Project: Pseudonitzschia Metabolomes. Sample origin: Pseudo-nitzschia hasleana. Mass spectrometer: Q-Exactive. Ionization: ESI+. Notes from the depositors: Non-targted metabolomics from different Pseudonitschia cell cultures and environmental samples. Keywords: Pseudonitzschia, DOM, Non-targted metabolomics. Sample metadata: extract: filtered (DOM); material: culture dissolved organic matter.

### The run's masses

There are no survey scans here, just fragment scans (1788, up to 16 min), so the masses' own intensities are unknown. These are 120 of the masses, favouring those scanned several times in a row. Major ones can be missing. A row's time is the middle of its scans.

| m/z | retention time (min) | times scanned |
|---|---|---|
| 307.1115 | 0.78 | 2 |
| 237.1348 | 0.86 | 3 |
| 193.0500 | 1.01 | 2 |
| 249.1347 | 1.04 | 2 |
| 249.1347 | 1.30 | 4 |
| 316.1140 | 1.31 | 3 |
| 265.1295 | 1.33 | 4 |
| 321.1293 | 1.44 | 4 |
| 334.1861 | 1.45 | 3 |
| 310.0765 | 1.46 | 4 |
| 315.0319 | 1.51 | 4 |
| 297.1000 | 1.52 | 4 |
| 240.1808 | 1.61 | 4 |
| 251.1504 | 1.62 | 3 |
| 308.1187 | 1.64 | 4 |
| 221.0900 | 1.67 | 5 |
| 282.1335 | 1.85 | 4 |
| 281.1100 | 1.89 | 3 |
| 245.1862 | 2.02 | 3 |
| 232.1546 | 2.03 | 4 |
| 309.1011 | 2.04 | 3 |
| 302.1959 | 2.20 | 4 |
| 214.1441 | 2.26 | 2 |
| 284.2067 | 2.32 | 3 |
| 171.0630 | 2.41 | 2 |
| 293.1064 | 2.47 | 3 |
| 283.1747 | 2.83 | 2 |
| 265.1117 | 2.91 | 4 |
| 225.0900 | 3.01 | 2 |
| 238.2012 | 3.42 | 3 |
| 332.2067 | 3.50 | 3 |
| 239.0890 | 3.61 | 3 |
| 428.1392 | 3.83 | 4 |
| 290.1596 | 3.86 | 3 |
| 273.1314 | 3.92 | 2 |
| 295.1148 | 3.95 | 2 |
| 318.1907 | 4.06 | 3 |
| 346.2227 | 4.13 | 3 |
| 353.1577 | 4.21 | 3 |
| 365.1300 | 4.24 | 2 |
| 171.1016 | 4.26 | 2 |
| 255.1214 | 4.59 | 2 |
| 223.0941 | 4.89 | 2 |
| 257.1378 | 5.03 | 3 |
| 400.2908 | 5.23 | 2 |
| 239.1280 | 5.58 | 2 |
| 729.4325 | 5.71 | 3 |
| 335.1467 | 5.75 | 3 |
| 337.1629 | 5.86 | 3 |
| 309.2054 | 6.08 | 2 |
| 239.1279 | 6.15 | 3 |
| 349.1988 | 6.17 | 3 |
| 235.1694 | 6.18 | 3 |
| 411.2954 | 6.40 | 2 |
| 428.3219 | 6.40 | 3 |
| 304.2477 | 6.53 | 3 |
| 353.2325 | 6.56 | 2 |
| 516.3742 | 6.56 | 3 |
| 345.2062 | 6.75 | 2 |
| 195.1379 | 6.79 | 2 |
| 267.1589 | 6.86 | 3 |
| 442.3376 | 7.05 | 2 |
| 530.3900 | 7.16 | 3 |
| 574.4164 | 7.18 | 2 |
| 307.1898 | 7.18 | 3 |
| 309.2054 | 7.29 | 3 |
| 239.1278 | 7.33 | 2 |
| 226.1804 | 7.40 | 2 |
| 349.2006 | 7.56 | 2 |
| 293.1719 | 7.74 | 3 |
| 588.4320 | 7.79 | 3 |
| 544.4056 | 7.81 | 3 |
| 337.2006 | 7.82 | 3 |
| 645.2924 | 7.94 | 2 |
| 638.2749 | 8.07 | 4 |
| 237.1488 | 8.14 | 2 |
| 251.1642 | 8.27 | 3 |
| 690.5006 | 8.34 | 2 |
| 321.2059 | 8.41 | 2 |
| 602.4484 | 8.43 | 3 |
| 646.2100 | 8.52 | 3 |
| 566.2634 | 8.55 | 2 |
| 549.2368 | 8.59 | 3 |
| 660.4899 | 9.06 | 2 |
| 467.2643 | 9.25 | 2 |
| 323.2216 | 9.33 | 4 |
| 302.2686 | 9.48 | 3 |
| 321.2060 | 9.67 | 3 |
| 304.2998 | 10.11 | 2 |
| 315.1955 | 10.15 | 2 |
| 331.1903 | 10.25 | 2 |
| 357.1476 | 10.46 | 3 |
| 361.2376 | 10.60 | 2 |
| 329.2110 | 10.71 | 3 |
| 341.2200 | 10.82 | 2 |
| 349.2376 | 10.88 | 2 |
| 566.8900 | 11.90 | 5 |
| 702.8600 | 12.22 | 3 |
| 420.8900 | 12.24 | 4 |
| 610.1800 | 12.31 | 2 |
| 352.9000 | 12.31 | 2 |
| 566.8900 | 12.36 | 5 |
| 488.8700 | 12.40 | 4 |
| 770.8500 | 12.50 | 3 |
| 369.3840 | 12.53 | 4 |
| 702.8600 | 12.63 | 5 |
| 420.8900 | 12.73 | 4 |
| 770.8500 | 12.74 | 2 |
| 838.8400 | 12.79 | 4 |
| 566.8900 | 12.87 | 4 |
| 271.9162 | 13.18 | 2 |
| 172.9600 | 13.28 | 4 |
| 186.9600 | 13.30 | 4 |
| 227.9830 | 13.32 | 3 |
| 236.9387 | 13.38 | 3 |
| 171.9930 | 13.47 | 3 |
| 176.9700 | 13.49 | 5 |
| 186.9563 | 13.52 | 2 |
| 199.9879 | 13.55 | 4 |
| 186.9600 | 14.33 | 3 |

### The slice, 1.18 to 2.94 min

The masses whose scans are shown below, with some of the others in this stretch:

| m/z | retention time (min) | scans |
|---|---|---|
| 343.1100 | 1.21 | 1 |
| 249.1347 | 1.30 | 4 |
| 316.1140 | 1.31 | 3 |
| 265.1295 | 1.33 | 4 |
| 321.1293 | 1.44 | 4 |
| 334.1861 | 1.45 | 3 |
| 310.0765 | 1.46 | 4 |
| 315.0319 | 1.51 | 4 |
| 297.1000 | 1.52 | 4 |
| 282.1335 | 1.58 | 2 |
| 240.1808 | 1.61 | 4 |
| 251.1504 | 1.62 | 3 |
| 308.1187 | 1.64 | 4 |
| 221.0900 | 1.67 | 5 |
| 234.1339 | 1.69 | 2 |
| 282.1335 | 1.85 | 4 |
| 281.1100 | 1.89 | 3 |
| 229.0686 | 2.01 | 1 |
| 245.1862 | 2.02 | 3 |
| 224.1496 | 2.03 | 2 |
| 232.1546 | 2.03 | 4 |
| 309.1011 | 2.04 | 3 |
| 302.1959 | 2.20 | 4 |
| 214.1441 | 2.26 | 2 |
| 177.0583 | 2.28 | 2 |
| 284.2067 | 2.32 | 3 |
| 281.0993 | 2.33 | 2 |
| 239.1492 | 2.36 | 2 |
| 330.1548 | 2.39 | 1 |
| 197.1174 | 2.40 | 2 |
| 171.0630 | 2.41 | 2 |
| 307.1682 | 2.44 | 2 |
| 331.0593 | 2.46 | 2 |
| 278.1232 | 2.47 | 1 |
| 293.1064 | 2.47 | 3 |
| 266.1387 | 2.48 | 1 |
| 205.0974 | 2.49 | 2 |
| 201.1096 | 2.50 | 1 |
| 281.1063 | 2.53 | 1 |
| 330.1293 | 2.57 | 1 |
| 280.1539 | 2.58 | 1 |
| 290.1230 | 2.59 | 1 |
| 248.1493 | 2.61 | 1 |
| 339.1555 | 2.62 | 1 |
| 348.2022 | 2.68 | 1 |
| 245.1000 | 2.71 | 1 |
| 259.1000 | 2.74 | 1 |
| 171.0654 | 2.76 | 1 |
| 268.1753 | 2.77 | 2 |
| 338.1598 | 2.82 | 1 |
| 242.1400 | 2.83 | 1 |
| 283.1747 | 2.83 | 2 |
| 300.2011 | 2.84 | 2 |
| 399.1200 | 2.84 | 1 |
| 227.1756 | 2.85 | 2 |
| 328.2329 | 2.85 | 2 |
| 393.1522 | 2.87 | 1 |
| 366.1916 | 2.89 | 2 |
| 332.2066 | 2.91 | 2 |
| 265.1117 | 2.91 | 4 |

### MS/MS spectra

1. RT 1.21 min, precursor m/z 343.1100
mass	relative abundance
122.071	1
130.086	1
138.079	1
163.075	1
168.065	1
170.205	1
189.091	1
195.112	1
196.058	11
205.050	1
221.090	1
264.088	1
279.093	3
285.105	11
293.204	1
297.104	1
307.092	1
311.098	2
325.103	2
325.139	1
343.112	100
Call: Ion C12H20N2NaO8+, likely [M+Na]+ of C12H20N2O8; structure open. Confidence 0.86. Likely class: Carboxylic acids and derivatives. Another ion of the same compound would help confirm this.
Peaks:
- 343.112 = C12H20N2NaO8+ (precursor)
- 285.105 = C10H18N2NaO6+ (loss of C2H2O2)
- 221.090 = C9H14N2NaO3+
- 205.050 = C11H9O4+
- 196.058 = C7H11NNaO4+
- 168.065 = C8H10NO3+
- 163.075 = C10H11O2+
- 130.086 = C6H12NO2+

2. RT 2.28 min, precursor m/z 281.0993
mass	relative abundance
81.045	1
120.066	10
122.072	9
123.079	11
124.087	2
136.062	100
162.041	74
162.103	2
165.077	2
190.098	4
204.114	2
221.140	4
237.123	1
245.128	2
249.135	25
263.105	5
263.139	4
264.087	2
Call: Ion C10H13N6O4+, likely [M+H]+ of C10H12N6O4; structure open. Confidence 0.99.
Peaks:
- 162.041 = C6H4N5O+
- 136.062 = C5H6N5+
- 123.079 = C6H9N3+•
- 122.072 = C6H8N3+
- 120.066 = C4H10NO3+
Chance of each structure for C10H12N6O4 [M+H]+:
- 3-hydroxy-2-(7H-purin-6-ylcarbamoylamino)butanoic acid, CC(O)C(NC(=O)Nc1ncnc2nc[nH]c12)C(=O)O, p=47%
- not listed, p=53%

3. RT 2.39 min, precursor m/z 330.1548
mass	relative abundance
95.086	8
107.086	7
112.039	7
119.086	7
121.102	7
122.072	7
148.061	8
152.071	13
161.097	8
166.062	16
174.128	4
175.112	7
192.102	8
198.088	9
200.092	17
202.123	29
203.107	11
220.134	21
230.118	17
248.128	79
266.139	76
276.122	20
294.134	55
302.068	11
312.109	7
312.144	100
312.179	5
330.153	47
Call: Composition C15H24NO7+; not identified further. Confidence 0.98.
Peaks:
- 330.153 = C15H24NO7+ (precursor)
- 312.144 = C15H22NO6+ (loss of H2O)
- 294.134 = C15H20NO5+ (loss of 2 H2O)
- 276.122 = C15H18NO4+ (loss of 3 H2O)
- 266.139 = C14H20NO4+ (loss of CH2O2 + H2O)
- 248.128 = C14H18NO3+
- 230.118 = C14H16NO2+
- 220.134 = C13H18NO2+
- 203.107 = C13H15O2+
- 202.123 = C13H16NO+
- 200.092 = C9H14NO4+
- 192.102 = C11H14NO2+
- 175.112 = C12H15O+
- 174.128 = C12H16N+
- 161.097 = C11H13O+
- 152.071 = C8H10NO2+
- 148.061 = C5H10NO4+
- 121.102 = C9H13+
- 119.086 = C9H11+
- 112.039 = C5H6NO2+
- 107.086 = C8H11+
- 95.086 = C7H11+

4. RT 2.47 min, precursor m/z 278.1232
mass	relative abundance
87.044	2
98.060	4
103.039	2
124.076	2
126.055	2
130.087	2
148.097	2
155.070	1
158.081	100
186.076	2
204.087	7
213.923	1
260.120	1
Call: Ion C11H20NO7+, likely [M+H]+ of C11H19NO7; structure open. Confidence 0.97. Likely class: Carboxylic acids and derivatives.
Peaks:
- 204.087 = C8H14NO5+ (loss of C3H6O2)
- 158.081 = C7H12NO3+
- 98.060 = C5H8NO+

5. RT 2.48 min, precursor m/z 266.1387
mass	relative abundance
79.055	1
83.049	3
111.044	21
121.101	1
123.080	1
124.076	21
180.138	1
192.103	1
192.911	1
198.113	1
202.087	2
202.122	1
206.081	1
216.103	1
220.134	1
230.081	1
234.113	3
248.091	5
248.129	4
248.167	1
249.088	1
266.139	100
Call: Composition C14H20NO4+; not identified further. Confidence 0.99.
Peaks:
- 266.139 = C14H20NO4+ (precursor)
- 248.129 = C14H18NO3+ (loss of H2O)
- 234.113 = C13H16NO3+ (loss of CH4O)
- 220.134 = C13H18NO2+ (loss of CH2O2)
- 202.087 = C12H12NO2+
- 198.113 = C10H16NO3+ (loss of C4H4O)
- 124.076 = C7H10NO+
- 111.044 = C6H7O2+
- 83.049 = C5H7O+

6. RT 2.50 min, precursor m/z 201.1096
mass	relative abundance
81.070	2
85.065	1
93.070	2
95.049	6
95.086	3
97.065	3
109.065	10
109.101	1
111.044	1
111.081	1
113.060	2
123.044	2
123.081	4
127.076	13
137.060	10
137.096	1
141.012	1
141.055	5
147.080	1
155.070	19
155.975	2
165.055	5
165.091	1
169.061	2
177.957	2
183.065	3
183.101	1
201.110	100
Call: Composition C8H18NaO4+; not identified further. Another ion of the same compound would help confirm this.

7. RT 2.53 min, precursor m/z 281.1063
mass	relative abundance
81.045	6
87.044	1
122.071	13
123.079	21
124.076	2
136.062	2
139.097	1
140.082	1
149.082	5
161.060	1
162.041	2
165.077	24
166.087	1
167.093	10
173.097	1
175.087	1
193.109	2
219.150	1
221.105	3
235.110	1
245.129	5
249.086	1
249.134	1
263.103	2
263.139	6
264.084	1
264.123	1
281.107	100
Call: Losses from the precursor: HCl to 245.129. Fragments with one fitting formula: 167.093 C7H11N4O+, 149.082 C7H9N4+, 139.097 C6H11N4+, 124.076 C7H10NO+, 122.071 C6H8N3+, 81.045 C4H5N2+. Ranked ion formulas (unconfirmed): C12H17N4O2S+, score 0.14. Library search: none.

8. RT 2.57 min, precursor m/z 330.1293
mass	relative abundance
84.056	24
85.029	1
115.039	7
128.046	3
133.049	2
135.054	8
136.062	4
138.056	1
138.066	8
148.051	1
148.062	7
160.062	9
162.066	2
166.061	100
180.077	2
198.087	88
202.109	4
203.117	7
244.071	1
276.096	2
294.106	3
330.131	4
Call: Ion C13H20N3O7+, likely [M+H]+ of C13H19N3O7; structure open. Confidence 0.98. Likely class: Pyrimidine nucleosides.
Peaks:
- 330.131 = C13H20N3O7+ (precursor)
- 198.087 = C8H12N3O3+
- 166.061 = C7H8N3O2+
- 138.066 = C6H8N3O+
- 115.039 = C5H7O3+
- 84.056 = C3H6N3+
Chance of each structure for C13H19N3O7 [M+H]+:
- COC(=O)CCC(=O)c1ncn(C2OC(CO)C(O)C2O)c1N (in silico), p=12%
- not listed, p=88%

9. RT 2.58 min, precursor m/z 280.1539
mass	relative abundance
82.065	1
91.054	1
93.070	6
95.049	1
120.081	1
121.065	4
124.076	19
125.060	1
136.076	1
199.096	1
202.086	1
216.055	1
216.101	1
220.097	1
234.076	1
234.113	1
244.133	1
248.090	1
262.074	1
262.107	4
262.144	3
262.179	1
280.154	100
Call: Tentative composition C15H22NO4+. Confidence 0.87.
Peaks:
- 280.154 = C15H22NO4+ (precursor)
- 262.144 = C15H20NO3+ (loss of H2O)
- 216.101 = C13H14NO2+
- 124.076 = C7H10NO+
- 121.065 = C8H9O+
- 93.070 = C7H9+

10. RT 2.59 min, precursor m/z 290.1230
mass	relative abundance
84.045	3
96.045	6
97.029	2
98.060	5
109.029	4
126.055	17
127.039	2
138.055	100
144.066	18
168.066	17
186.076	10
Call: Composition C12H20NO7+; not identified further. Confidence 1.00. Likely class: Organooxygen compounds.
Peaks:
- 186.076 = C8H12NO4+
- 168.066 = C8H10NO3+
- 144.066 = C6H10NO3+
- 138.055 = C7H8NO2+
- 126.055 = C6H8NO2+
- 98.060 = C5H8NO+
- 96.045 = C5H6NO+

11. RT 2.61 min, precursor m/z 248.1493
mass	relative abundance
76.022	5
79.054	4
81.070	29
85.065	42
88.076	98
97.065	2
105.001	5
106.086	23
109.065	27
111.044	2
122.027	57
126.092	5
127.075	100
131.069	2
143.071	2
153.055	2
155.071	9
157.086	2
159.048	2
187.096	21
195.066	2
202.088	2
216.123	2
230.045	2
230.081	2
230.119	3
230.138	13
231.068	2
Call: Ion C11H22NO5+, likely [M+H]+ of C11H21NO5; structure open. Confidence 0.80.
Peaks:
- 187.096 = C9H15O4+ (loss of C2H7NO)
- 155.071 = C8H11O3+
- 127.075 = C7H11O2+
- 126.092 = C7H12NO+
- 109.065 = C7H9O+
- 106.086 = C4H12NO2+
- 88.076 = C4H10NO+
- 85.065 = C5H9O+
- 81.070 = C6H9+
- 79.054 = C6H7+
Chance of each structure for C11H21NO5 [M+H]+:
- O=C(O)CCCCCC(=O)OCCNCCO (in silico), p=19%
- 7-[bis(2-hydroxyethyl)amino]-7-oxoheptanoic acid, O=C(O)CCCCCC(=O)N(CCO)CCO, p=7%
- not listed, p=74%

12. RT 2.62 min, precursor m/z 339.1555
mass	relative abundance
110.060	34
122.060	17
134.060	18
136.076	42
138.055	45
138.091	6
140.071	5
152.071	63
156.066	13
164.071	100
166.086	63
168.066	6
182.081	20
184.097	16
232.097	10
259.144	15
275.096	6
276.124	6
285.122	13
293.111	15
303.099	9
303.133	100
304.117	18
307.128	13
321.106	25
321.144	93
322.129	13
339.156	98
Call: Composition C16H23N2O6+; not identified further. Confidence 0.99.
Peaks:
- 339.156 = C16H23N2O6+ (precursor)
- 322.129 = C16H20NO6+ (loss of NH3)
- 321.144 = C16H21N2O5+ (loss of H2O)
- 307.128 = C15H19N2O5+ (loss of CH4O)
- 303.133 = C16H19N2O4+ (loss of 2 H2O)
- 285.122 = C13H19NO6+•
- 276.124 = C15H18NO4+ (loss of CH5NO2)
- 259.144 = C15H19N2O2+ (loss of CH4O4)
- 232.097 = C13H14NO3+
- 184.097 = C9H14NO3+
- 182.081 = C9H12NO3+
- 168.066 = C8H10NO3+
- 166.086 = C9H12NO2+
- 164.071 = C9H10NO2+
- 156.066 = C7H10NO3+
- 152.071 = C8H10NO2+
- 140.071 = C7H10NO2+
- 138.091 = C8H12NO+
- 138.055 = C7H8NO2+
- 136.076 = C8H10NO+
- 134.060 = C8H8NO+
- 122.060 = C7H8NO+
- 110.060 = C6H8NO+

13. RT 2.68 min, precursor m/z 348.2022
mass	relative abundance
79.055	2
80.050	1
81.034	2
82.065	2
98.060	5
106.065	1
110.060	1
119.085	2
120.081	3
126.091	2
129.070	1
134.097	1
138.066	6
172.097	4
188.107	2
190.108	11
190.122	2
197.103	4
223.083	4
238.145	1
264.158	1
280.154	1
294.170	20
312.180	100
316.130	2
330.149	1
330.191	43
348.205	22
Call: Ion C16H30NO7+, likely [M+H]+ of C16H29NO7; structure open. Confidence 0.91.
Peaks:
- 348.205 = C16H30NO7+ (precursor)
- 330.191 = C16H28NO6+ (loss of H2O)
- 312.180 = C16H26NO5+ (loss of 2 H2O)
- 294.170 = C16H24NO4+ (loss of 3 H2O)
- 190.108 = C8H16NO4+
- 98.060 = C5H8NO+

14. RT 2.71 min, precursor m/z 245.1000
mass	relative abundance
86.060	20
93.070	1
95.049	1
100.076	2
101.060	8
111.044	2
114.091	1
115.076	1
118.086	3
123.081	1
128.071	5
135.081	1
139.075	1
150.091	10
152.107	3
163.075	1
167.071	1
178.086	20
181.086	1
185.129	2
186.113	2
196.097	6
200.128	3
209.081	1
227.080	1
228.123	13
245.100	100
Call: Composition C9H18NaO6+; not identified further. Another ion of the same compound would help confirm this.

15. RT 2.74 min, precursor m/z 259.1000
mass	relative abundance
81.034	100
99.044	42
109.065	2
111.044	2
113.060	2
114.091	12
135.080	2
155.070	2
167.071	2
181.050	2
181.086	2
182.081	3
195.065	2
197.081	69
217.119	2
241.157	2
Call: Fragments with one fitting formula: 99.044 C5H7O2+, 81.034 C5H5O+. Formula: undetermined. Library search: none.

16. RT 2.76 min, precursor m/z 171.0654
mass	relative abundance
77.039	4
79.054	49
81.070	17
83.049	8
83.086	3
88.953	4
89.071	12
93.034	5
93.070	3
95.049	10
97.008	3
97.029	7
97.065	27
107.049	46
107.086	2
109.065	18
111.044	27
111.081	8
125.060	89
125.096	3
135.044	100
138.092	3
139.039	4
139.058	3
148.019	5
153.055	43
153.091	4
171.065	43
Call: Ion C8H11O4+, likely [M+H]+ of C8H10O4; structure open. Confidence 0.79.
Peaks:
- 171.065 = C8H11O4+ (precursor)
- 153.055 = C8H9O3+ (loss of H2O)
- 135.044 = C8H7O2+ (loss of 2 H2O)
- 125.060 = C7H9O2+ (loss of CH2O2)
- 111.044 = C6H7O2+ (loss of C2H4O2)
- 109.065 = C7H9O+ (loss of CH2O3)
- 107.049 = C7H7O+ (loss of CH2O2 + H2O)
- 97.065 = C6H9O+ (loss of C2H2O3)
- 97.029 = C5H5O2+ (loss of C3H6O2)
- 95.049 = C6H7O+ (loss of C2H4O3)
- 93.034 = C6H5O+ (loss of C2H6O3)
- 83.049 = C5H7O+ (loss of C3H4O3)
- 81.070 = C6H9+ (loss of C2H2O4)
- 79.054 = C6H7+ (loss of C2H4O4)
- 77.039 = C6H5+ (loss of C2H6O4)

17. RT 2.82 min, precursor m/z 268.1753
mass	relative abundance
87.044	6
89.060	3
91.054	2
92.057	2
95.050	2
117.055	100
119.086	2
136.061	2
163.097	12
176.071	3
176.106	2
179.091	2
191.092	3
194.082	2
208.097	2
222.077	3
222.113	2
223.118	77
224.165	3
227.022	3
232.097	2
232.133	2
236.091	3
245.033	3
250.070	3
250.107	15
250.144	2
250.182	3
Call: Ion C11H26NO6+, likely [M+NH4]+ of C11H22O6; structure open. Confidence 0.95. Likely class: Carboxylic acids and derivatives.
Peaks:
- 223.118 = C9H19O6+ (loss of C2H7N)
- 163.097 = C7H15O4+
- 117.055 = C5H9O3+
- 87.044 = C4H7O2+
Chance of each structure for C11H22O6 [M+NH4]+:
- methyl 2-[2-[2-(2-ethoxyethoxy)ethoxy]ethoxy]acetate, CCOCCOCCOCCOCC(=O)OC, p=11%
- not listed, p=89%

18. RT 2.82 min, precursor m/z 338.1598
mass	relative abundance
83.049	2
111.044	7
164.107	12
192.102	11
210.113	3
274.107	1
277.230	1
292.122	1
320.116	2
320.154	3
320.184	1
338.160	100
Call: Tentative composition C17H24NO6+. Confidence 0.68.
Peaks:
- 338.160 = C17H24NO6+ (precursor)
- 274.107 = C15H16NO4+
- 210.113 = C11H16NO3+
- 192.102 = C11H14NO2+
- 164.107 = C10H14NO+
- 111.044 = C6H7O2+
- 83.049 = C5H7O+

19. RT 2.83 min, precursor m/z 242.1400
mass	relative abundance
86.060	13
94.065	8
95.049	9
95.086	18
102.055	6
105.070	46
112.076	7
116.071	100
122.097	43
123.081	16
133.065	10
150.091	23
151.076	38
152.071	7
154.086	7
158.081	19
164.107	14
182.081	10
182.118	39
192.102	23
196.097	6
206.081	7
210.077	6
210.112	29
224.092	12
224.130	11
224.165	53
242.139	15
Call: Composition C12H20NO4+; not identified further. Confidence 0.91.
Peaks:
- 242.139 = C12H20NO4+ (precursor)
- 210.112 = C11H16NO3+ (loss of CH4O)
- 196.097 = C10H14NO3+ (loss of C2H6O)
- 192.102 = C11H14NO2+
- 182.118 = C10H16NO2+ (loss of C2H4O2)
- 182.081 = C9H12NO3+ (loss of C3H8O)
- 164.107 = C10H14NO+ (loss of C2H6O3)
- 158.081 = C7H12NO3+ (loss of C5H8O)
- 154.086 = C8H12NO2+ (loss of C4H8O2)
- 152.071 = C8H10NO2+ (loss of C4H10O2)
- 151.076 = C9H11O2+ (loss of C3H9NO2)
- 150.091 = C9H12NO+ (loss of C3H8O3)
- 133.065 = C9H9O+
- 123.081 = C8H11O+
- 122.097 = C8H12N+
- 116.071 = C5H10NO2+
- 112.076 = C6H10NO+
- 105.070 = C8H9+
- 102.055 = C4H8NO2+
- 95.086 = C7H11+
- 95.049 = C6H7O+
- 94.065 = C6H8N+
- 86.060 = C4H8NO+

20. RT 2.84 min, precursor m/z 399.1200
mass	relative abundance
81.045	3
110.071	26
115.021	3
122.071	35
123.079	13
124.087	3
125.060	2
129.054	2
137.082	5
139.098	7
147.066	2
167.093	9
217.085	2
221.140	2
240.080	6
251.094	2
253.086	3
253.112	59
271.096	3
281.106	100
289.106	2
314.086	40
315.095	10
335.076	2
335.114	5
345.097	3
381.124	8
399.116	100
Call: Fragments with one fitting formula: 139.098 C6H11N4+, 122.071 C6H8N3+, 110.071 C5H8N3+. Often a marker: 110.071 (histidine immonium); isomers are possible. Formula: undetermined. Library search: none.

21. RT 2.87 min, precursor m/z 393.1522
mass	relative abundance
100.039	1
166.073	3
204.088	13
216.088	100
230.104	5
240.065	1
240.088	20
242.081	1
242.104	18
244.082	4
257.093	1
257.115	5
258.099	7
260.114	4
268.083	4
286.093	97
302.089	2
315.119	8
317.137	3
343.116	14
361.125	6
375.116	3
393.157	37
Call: Tentative composition C16H21N6O6+. Confidence 0.61.
Peaks:
- 361.125 = C15H17N6O5+ (loss of CH4O)
- 343.116 = C15H15N6O4+
- 315.119 = C14H15N6O3+ (loss of C2H6O3)
- 286.093 = C13H12N5O3+
- 257.115 = C12H13N6O+
- 242.104 = C12H12N5O+
- 240.088 = C12H10N5O+
- 230.104 = C11H12N5O+
- 216.088 = C10H10N5O+
- 204.088 = C9H10N5O+
Chance of each structure for C16H20N6O6 [M+H]+:
- COC(=O)NC(C(=O)OC)C(O)Cc1c(C)nc2n(C)c3nc[nH]c3c(=O)n12, p=25%
- COC(Cc1c(C)nc2n(C)c3nc[nH]c3c(=O)n12)C(NC(=O)CO)C(=O)O (in silico), p=3%
- not listed, p=72%

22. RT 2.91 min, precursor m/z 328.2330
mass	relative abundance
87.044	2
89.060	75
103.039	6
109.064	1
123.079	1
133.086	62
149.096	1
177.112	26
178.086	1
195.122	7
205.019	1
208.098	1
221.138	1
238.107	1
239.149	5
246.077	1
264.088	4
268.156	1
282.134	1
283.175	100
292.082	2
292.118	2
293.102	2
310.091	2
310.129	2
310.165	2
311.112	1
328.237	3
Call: Tentatively CCOCCOCCOCCOCCOCCOCCO (C14H30O7, [M+NH4]+). Confidence 0.62. Likely class: Organooxygen compounds.
Peaks:
- 328.237 = C14H34NO7+ (precursor)
- 283.175 = C12H27O7+ (loss of C2H7N)
- 239.149 = C10H23O6+ (loss of C4H11NO)
- 195.122 = C8H19O5+
- 177.112 = C8H17O4+
- 133.086 = C6H13O3+
- 103.039 = C4H7O3+
- 89.060 = C4H9O2+
Chance of each structure for C14H30O7 [M+NH4]+:
- CCOCCOCCOCCOCCOCCOCCO, p=62%
- not listed, p=38%

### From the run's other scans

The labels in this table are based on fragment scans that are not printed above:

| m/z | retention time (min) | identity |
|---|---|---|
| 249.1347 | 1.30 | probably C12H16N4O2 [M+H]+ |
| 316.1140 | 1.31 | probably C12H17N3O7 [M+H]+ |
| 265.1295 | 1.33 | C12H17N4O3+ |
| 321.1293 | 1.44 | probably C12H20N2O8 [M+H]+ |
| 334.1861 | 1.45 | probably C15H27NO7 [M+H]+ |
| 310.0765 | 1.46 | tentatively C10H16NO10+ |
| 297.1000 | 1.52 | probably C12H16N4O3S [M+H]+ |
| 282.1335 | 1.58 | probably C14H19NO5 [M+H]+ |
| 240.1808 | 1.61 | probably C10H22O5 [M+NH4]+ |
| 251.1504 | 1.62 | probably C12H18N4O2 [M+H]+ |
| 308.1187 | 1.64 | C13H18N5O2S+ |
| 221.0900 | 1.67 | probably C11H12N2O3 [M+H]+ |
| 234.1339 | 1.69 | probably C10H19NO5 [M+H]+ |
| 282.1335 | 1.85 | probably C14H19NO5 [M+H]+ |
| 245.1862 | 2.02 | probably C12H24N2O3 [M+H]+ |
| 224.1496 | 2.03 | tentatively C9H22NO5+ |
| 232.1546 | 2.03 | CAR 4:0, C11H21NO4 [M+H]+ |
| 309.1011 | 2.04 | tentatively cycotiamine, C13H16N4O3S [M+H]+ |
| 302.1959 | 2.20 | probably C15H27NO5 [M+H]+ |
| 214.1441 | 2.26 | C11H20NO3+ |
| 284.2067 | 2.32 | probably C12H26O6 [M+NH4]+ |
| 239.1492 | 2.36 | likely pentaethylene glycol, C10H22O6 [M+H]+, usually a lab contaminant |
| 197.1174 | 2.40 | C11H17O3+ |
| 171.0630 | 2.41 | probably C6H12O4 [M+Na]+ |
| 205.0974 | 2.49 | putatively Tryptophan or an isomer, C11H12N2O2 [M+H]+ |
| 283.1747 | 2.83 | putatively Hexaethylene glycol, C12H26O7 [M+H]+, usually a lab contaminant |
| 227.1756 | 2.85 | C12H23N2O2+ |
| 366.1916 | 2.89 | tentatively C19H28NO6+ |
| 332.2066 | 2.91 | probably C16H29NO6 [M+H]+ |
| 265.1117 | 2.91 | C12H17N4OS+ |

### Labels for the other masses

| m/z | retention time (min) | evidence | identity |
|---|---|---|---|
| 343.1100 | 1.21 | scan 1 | probably C12H20N2O8 [M+Na]+ |
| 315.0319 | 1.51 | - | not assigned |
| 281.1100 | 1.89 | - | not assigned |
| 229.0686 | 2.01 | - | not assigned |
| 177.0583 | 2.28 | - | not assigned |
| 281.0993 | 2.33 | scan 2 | probably C10H12N6O4 [M+H]+ |
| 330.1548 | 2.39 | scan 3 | C15H24NO7+ |
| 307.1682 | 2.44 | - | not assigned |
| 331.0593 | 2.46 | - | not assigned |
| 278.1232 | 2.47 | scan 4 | probably C11H19NO7 [M+H]+ |
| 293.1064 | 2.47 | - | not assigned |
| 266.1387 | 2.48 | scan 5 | C14H20NO4+ |
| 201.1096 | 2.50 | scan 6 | probably C8H18NaO4+ |
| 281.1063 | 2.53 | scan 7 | not assigned |
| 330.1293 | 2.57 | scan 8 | probably C13H19N3O7 [M+H]+ |
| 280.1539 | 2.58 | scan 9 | tentatively C15H22NO4+ |
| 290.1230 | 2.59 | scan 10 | C12H20NO7+ |
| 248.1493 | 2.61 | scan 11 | probably C11H21NO5 [M+H]+ |
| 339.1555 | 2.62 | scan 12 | C16H23N2O6+ |
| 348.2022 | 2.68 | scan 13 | probably C16H29NO7 [M+H]+ |
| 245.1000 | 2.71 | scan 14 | probably C9H18NaO6+ |
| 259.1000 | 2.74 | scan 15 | not assigned |
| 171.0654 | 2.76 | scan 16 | probably C8H10O4 [M+H]+ |
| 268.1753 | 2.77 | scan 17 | probably C11H22O6 [M+NH4]+ |
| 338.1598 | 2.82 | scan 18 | tentatively C17H24NO6+ |
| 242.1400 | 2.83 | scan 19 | C12H20NO4+ |
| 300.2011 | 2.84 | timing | probably [M+NH4]+ of the molecule that gives 283.1747 (putatively Hexaethylene glycol), usually a lab contaminant |
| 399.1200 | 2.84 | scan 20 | not assigned |
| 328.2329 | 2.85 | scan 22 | tentatively CCOCCOCCOCCOCCOCCOCCO, C14H30O7 [M+NH4]+, usually a lab contaminant |
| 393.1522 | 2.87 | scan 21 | tentatively C16H21N6O6+ |

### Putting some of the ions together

- At 2.83 min, 2 masses probably come from one molecule, putatively Hexaethylene glycol (C12H26O7), usually a lab contaminant: 283.1747 [M+H]+ and 300.2011 [M+NH4]+.